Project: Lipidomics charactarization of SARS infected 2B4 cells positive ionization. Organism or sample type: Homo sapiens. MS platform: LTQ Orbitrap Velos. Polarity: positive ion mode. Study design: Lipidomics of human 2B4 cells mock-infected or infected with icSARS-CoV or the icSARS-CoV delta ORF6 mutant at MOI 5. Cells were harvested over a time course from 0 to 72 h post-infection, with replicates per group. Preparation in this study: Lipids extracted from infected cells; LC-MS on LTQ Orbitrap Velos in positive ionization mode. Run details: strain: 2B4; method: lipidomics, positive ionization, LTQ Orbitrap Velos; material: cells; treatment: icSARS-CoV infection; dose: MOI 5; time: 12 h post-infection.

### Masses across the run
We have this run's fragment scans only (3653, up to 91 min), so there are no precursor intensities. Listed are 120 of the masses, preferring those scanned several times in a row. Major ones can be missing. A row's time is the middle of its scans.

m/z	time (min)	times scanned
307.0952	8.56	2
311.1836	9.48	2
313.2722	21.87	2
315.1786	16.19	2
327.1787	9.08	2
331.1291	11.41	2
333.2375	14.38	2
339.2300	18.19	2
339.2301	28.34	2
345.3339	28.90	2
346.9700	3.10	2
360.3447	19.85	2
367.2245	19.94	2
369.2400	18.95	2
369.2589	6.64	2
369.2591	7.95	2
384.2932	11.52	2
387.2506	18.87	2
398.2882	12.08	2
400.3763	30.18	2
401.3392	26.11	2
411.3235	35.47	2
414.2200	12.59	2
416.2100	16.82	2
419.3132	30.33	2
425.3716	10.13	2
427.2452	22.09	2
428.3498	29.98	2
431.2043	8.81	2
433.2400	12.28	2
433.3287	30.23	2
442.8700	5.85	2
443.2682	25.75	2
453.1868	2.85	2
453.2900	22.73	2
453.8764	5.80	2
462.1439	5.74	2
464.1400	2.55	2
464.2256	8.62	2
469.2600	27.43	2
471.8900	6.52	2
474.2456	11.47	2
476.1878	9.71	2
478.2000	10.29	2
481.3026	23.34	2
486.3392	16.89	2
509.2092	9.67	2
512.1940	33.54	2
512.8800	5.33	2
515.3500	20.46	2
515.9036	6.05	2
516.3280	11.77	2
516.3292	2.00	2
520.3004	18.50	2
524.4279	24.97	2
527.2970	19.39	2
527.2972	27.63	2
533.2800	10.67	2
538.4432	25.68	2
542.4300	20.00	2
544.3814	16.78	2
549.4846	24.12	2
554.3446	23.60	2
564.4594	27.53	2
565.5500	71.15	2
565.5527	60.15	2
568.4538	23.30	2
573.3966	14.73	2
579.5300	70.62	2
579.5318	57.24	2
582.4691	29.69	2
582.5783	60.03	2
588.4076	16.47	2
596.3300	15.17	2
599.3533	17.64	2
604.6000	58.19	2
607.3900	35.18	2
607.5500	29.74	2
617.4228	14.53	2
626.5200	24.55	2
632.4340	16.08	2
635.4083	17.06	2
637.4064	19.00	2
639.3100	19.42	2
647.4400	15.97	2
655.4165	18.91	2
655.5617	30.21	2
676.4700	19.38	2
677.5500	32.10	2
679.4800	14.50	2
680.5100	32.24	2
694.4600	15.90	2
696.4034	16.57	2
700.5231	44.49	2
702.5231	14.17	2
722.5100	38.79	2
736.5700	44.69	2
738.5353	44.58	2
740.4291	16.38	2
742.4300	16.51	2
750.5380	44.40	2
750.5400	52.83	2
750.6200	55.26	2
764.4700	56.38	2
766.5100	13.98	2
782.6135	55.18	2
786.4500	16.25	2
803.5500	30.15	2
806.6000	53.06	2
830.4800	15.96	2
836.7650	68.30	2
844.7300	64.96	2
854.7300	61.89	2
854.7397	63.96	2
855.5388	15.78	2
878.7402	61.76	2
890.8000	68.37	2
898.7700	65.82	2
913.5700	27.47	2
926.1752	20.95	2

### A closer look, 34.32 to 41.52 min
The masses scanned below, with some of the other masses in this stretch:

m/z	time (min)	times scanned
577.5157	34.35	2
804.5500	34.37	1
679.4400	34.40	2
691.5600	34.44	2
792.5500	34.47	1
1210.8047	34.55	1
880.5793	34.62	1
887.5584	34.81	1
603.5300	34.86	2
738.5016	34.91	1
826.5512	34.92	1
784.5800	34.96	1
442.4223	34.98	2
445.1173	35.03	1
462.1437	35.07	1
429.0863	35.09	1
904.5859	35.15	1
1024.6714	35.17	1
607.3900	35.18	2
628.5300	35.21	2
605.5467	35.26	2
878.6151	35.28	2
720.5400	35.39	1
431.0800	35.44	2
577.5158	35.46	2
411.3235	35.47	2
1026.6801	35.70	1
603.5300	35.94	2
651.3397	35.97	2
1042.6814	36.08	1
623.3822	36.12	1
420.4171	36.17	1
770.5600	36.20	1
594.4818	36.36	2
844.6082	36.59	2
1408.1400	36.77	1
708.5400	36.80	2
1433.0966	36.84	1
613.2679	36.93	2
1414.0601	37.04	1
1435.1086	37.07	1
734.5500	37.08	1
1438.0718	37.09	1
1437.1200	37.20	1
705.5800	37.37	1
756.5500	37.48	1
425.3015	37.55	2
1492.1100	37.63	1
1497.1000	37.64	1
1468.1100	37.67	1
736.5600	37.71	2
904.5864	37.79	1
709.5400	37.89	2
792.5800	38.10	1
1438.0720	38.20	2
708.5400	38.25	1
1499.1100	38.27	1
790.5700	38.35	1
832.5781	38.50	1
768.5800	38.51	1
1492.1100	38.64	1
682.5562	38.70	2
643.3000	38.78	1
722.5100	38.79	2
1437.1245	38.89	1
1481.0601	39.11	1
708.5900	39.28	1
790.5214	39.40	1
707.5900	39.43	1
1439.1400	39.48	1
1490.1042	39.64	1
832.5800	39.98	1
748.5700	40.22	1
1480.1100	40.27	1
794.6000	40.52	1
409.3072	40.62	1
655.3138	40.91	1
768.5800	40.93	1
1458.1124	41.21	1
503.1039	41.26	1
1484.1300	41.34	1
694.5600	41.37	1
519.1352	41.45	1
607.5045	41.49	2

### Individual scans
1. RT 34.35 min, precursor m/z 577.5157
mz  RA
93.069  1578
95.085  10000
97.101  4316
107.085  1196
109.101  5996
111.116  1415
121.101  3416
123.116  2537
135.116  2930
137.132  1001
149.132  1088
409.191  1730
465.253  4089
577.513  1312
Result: Peaks explained: 109.101 C8H13+, 95.085 C7H11+. C37H69O4+; most likely C37H70O5 as [M+H-H2O]+. No structure assigned. Estimated probability 0.93.

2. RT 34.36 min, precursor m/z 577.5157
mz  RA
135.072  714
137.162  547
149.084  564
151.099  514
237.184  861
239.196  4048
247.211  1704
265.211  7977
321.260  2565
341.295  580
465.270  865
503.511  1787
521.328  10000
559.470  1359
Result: Best ion formula, uncertain: C37H69O4+. This scan alone may not settle the call. Much of the strong signal is not assigned to this ion.

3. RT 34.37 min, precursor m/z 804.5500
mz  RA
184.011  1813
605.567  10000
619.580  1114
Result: Best ion formula, uncertain: C46H79NO8P+. This scan alone may not settle the call.

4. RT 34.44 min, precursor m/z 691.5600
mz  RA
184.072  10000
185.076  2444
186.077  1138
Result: Best ion formula, uncertain: C38H78N2O6P+. The selected precursor is its M+2 isotope peak. Estimated probability 0.77.

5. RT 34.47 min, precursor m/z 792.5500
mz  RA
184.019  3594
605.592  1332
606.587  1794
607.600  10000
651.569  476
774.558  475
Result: Best ion formula, uncertain: C45H79NO8P+.

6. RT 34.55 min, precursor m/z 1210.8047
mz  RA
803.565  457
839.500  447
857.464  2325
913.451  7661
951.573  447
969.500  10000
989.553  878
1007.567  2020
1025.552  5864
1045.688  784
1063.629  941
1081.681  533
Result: Best ion formula, uncertain: C61H109N11NaO12+. This scan alone may not settle the call. Much of the strong signal is not assigned to this ion.

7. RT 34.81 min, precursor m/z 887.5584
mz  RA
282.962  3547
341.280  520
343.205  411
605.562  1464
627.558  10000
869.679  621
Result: C45H85NaO13P+; most likely C45H85O13P as [M+Na]+. No structure assigned. This scan alone may not settle the call. Estimated probability 0.72.

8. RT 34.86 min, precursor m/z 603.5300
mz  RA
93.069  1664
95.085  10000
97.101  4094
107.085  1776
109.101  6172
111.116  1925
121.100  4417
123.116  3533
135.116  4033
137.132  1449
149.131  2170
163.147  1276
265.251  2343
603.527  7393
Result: Ranked ion formulas (unconfirmed): C39H71O4+ 0.90. Top candidate: [M+H]+ of C39H70O4. If C39H71O4+: assigned ions: 109.101 C8H13+, 95.085 C7H11+.

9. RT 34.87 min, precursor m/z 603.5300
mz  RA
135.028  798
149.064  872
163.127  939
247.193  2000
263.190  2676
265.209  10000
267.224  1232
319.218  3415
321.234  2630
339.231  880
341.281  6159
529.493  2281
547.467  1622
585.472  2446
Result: Precursor loses C4H8 to 547.467. Best ion formula, uncertain: C39H71O4+. This scan alone may not settle the call. Much of the strong signal is not assigned to this ion.

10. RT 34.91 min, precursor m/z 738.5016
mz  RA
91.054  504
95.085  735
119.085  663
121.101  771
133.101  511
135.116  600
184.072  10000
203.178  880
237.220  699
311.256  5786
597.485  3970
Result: Fragments: 597.485 C39H65O4+, 311.256 C19H35O3+, 184.072 C5H15NO4P+. The ion is C41H73NO8P+. Estimated probability 1.00.

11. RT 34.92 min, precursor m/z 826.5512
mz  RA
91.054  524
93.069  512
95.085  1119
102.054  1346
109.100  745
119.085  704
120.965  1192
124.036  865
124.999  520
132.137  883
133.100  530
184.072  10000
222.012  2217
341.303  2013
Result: Fragments with one fitting formula: 132.137 C7H18NO+, 119.085 C9H11+, 109.100 C8H13+, 102.054 C4H8NO2+, 95.085 C7H11+.

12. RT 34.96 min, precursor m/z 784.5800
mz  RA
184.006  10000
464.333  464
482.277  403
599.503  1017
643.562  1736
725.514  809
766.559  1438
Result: Precursor loses C2H8NO4P to 643.562. C44H83NO8P+; most likely C44H82NO8P as [M+H]+. No structure assigned. Estimated probability 0.77.

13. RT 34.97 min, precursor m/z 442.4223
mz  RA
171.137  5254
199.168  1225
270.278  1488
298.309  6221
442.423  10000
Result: Assigned ions: 298.309 C19H40NO+, 270.278 C17H36NO+, 199.168 C12H23O2+, 171.137 C10H19O2+. The ion is C27H56NO3+. Estimated probability 0.96.

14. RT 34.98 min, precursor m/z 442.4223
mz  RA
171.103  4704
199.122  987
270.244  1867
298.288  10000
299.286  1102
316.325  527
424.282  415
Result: The ion is C27H56NO3+. This scan alone may not settle the call.

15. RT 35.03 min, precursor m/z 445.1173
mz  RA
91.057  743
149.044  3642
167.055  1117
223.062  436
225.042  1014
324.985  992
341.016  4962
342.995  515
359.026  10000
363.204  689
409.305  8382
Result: Likely siloxane background ion. Estimated probability 0.95.

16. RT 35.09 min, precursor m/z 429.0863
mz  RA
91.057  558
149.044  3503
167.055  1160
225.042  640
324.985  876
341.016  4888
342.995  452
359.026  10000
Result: Likely siloxane background ion. Estimated probability 0.95.

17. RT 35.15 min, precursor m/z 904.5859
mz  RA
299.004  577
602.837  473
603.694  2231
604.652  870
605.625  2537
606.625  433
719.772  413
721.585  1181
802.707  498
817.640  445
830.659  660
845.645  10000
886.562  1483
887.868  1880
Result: Best ion formula, uncertain: C47H87NO13P+. Much of the strong signal is not assigned to this ion.

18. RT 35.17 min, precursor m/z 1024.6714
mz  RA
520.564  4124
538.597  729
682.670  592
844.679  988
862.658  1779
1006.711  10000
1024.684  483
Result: Best ion formula, uncertain: C52H98NO18+. This scan alone may not settle the call. Much of the strong signal is not assigned to this ion.

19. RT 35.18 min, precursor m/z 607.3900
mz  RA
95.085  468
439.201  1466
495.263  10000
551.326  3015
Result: Fragments: 551.326 C34H48O4P+, 495.263 C30H40O4P+. C38H56O4P+; most likely C38H55O4P as [M+H]+. No structure assigned. Estimated probability 0.86.
Possible structures for C38H55O4P [M+H]+ (probability): 16% CC(C)(C)c1ccc(OP(=O)(Oc2ccc(C(C)(C)C)cc2C(C)(C)C)Oc2ccc(C(C)(C)C)cc2C(C)(C)C)cc1 (in silico); 4% (2-tert-butylphenyl) bis(2,4-ditert-butylphenyl) phosphate, CC(C)(C)c1ccc(OP(=O)(Oc2ccccc2C(C)(C)C)Oc2ccc(C(C)(C)C)cc2C(C)(C)C)c(C(C)(C)C)c1; 80% other

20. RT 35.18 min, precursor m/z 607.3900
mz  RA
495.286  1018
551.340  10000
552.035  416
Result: Best ion formula, uncertain: C38H56O4P+. This scan alone may not settle the call.

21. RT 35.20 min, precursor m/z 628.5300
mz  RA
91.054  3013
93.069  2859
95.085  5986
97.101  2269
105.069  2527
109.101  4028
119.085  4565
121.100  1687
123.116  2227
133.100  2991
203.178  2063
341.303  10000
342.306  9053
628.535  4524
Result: Fragments with one fitting formula: 133.100 C10H13+, 119.085 C9H11+, 109.101 C8H13+, 95.085 C7H11+, 91.054 C7H7+. Often a marker: 91.054 (benzyl or tropylium); isomers are possible.

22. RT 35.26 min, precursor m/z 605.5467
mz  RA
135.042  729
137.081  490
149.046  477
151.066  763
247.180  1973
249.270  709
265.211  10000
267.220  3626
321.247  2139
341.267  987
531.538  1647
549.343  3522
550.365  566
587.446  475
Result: The ion is C39H73O4+. This scan alone may not settle the call.

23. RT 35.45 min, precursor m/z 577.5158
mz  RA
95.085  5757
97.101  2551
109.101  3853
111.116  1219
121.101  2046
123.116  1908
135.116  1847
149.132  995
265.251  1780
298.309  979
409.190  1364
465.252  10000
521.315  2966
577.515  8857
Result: Assigned product ions: 109.101 C8H13+, 97.101 C7H13+, 95.085 C7H11+. Best ion formula, uncertain: C37H69O4+. Estimated probability 0.80.

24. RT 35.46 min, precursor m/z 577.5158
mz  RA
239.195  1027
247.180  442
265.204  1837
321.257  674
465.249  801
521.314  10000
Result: Best ion formula, uncertain: C37H69O4+. This scan alone may not settle the call. Much of the strong signal is not assigned to this ion.

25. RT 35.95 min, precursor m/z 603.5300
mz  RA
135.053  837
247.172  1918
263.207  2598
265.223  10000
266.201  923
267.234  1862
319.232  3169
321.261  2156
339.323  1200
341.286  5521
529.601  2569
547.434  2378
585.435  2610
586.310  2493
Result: Best ion formula, uncertain: C39H71O4+. This scan alone may not settle the call. Much of the strong signal is not assigned to this ion.

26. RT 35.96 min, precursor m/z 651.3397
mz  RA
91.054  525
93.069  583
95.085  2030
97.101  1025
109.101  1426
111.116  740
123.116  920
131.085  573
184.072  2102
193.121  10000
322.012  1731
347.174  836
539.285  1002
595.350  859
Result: Fragments with one fitting formula: 123.116 C9H15+, 111.116 C8H15+, 109.101 C8H13+, 97.101 C7H13+, 95.085 C7H11+. Ranked ion formulas (unconfirmed): C30H56N2O9PS+ 0.28.

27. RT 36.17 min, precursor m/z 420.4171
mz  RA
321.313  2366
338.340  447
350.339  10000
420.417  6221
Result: Peaks explained: 350.339 C23H44NO+, 338.340 C22H44NO+, 321.313 C22H41O+. C28H54NO+; most likely C28H53NO as [M+H]+. No structure assigned. Estimated probability 0.73.

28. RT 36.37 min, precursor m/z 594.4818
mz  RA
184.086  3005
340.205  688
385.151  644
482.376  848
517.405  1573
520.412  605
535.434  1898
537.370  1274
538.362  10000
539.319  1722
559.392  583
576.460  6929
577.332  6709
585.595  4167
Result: The ion is C32H69NO6P+. This scan alone may not settle the call. Much of the strong signal is not assigned to this ion.

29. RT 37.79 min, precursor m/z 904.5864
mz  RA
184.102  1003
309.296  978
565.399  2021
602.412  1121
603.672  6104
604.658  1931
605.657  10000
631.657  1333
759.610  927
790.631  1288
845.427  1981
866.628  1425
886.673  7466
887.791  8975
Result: Best ion formula, uncertain: C47H87NO13P+.

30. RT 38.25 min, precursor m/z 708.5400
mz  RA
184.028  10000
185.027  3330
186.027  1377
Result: Ranked ion formulas (unconfirmed): C38H80NO6P2+ 0.15.

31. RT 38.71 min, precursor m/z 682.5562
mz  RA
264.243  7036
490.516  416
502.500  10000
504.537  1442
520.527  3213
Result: Likely inorganic or metal-containing ion. This scan alone may not settle the call. Estimated probability 0.78.

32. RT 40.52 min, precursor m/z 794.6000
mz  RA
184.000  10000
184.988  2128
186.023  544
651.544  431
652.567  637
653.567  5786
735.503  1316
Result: Assigned ions: 651.544 C40H76O4P+, 184.000 C3H7NO6P+. Tentatively the lipid PC 38:3 (C46H86NO8P, [M+H-H2O]+). Estimated probability 0.57.

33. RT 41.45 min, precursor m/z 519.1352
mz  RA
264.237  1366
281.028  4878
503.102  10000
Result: Likely siloxane background ion. This scan alone may not settle the call. Estimated probability 0.93.

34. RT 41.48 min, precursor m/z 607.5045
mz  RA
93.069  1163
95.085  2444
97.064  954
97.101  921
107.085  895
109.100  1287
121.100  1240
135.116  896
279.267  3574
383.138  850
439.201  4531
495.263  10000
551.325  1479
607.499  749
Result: Fragments with one fitting formula: 121.100 C9H13+, 109.100 C8H13+, 97.064 C6H9O+, 95.085 C7H11+, 93.069 C7H9+.

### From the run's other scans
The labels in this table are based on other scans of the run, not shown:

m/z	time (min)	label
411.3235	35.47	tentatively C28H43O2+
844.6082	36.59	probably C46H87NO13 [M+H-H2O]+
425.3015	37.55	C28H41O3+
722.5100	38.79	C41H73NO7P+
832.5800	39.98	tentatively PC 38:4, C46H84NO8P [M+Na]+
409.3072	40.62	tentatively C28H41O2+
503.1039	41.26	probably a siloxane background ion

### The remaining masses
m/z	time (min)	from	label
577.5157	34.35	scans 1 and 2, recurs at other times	probably C37H70O5 [M+H-H2O]+ (perhaps background, or a peak's tail)
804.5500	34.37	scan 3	tentatively C46H79NO8P+
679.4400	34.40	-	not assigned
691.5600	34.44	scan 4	perhaps an isotope peak of C38H78N2O6P+
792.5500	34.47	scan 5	tentatively C45H79NO8P+
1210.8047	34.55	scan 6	tentatively C61H109N11NaO12+ (the spectrum may be mixed)
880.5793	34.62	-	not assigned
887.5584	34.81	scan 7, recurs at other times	probably C45H85O13P [M+Na]+ (perhaps background, or a peak's tail)
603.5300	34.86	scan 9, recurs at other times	tentatively C39H71O4+ (the spectrum may be mixed) (perhaps background, or a peak's tail)
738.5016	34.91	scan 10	C41H73NO8P+
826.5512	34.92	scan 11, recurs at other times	not assigned (perhaps background, or a peak's tail)
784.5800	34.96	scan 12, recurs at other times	probably C44H82NO8P [M+H]+ (perhaps background, or a peak's tail)
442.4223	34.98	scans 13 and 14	C27H56NO3+
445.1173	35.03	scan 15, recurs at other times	probably a siloxane background ion (perhaps background, or a peak's tail)
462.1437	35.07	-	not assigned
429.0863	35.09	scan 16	probably a siloxane background ion
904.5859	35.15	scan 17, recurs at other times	tentatively C47H87NO13P+ (the spectrum may be mixed) (perhaps background, or a peak's tail)
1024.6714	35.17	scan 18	tentatively C52H98NO18+ (the spectrum may be mixed)
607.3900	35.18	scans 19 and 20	probably C38H55O4P [M+H]+
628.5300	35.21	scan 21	not assigned
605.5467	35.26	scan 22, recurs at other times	probably C39H73O4+ (perhaps background, or a peak's tail)
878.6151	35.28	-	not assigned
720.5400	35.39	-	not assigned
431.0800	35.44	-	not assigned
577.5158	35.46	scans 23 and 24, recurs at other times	tentatively C37H69O4+ (perhaps background, or a peak's tail)
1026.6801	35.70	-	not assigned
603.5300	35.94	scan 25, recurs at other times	tentatively C39H71O4+ (the spectrum may be mixed) (perhaps background, or a peak's tail)
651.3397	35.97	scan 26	not assigned
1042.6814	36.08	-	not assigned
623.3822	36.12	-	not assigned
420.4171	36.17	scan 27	probably C28H53NO [M+H]+
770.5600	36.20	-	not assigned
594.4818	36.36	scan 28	probably C32H69NO6P+ (the spectrum may be mixed)
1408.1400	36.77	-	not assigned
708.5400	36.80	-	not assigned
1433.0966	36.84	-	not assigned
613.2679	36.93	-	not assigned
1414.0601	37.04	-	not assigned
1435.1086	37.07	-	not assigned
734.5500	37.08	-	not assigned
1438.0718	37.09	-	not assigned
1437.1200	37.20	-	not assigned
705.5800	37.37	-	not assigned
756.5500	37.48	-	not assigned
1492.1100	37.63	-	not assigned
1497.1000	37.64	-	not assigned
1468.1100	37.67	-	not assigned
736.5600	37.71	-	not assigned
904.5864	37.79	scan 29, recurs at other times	tentatively C47H87NO13P+ (perhaps background, or a peak's tail)
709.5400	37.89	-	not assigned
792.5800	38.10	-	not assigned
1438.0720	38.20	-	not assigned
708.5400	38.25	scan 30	not assigned
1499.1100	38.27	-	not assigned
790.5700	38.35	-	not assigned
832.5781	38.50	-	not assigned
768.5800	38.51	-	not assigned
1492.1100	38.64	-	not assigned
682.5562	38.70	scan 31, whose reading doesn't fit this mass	not assigned
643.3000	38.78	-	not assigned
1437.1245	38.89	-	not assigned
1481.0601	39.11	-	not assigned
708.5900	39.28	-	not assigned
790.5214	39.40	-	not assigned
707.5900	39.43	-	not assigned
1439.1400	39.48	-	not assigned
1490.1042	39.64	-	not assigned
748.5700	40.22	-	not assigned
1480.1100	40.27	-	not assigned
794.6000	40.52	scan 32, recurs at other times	tentatively PC 38:3, C46H86NO8P [M+H-H2O]+ (perhaps background, or a peak's tail)
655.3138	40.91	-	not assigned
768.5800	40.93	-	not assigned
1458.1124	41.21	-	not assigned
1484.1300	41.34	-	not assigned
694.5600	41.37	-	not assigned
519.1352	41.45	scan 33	probably a siloxane background ion
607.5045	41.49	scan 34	not assigned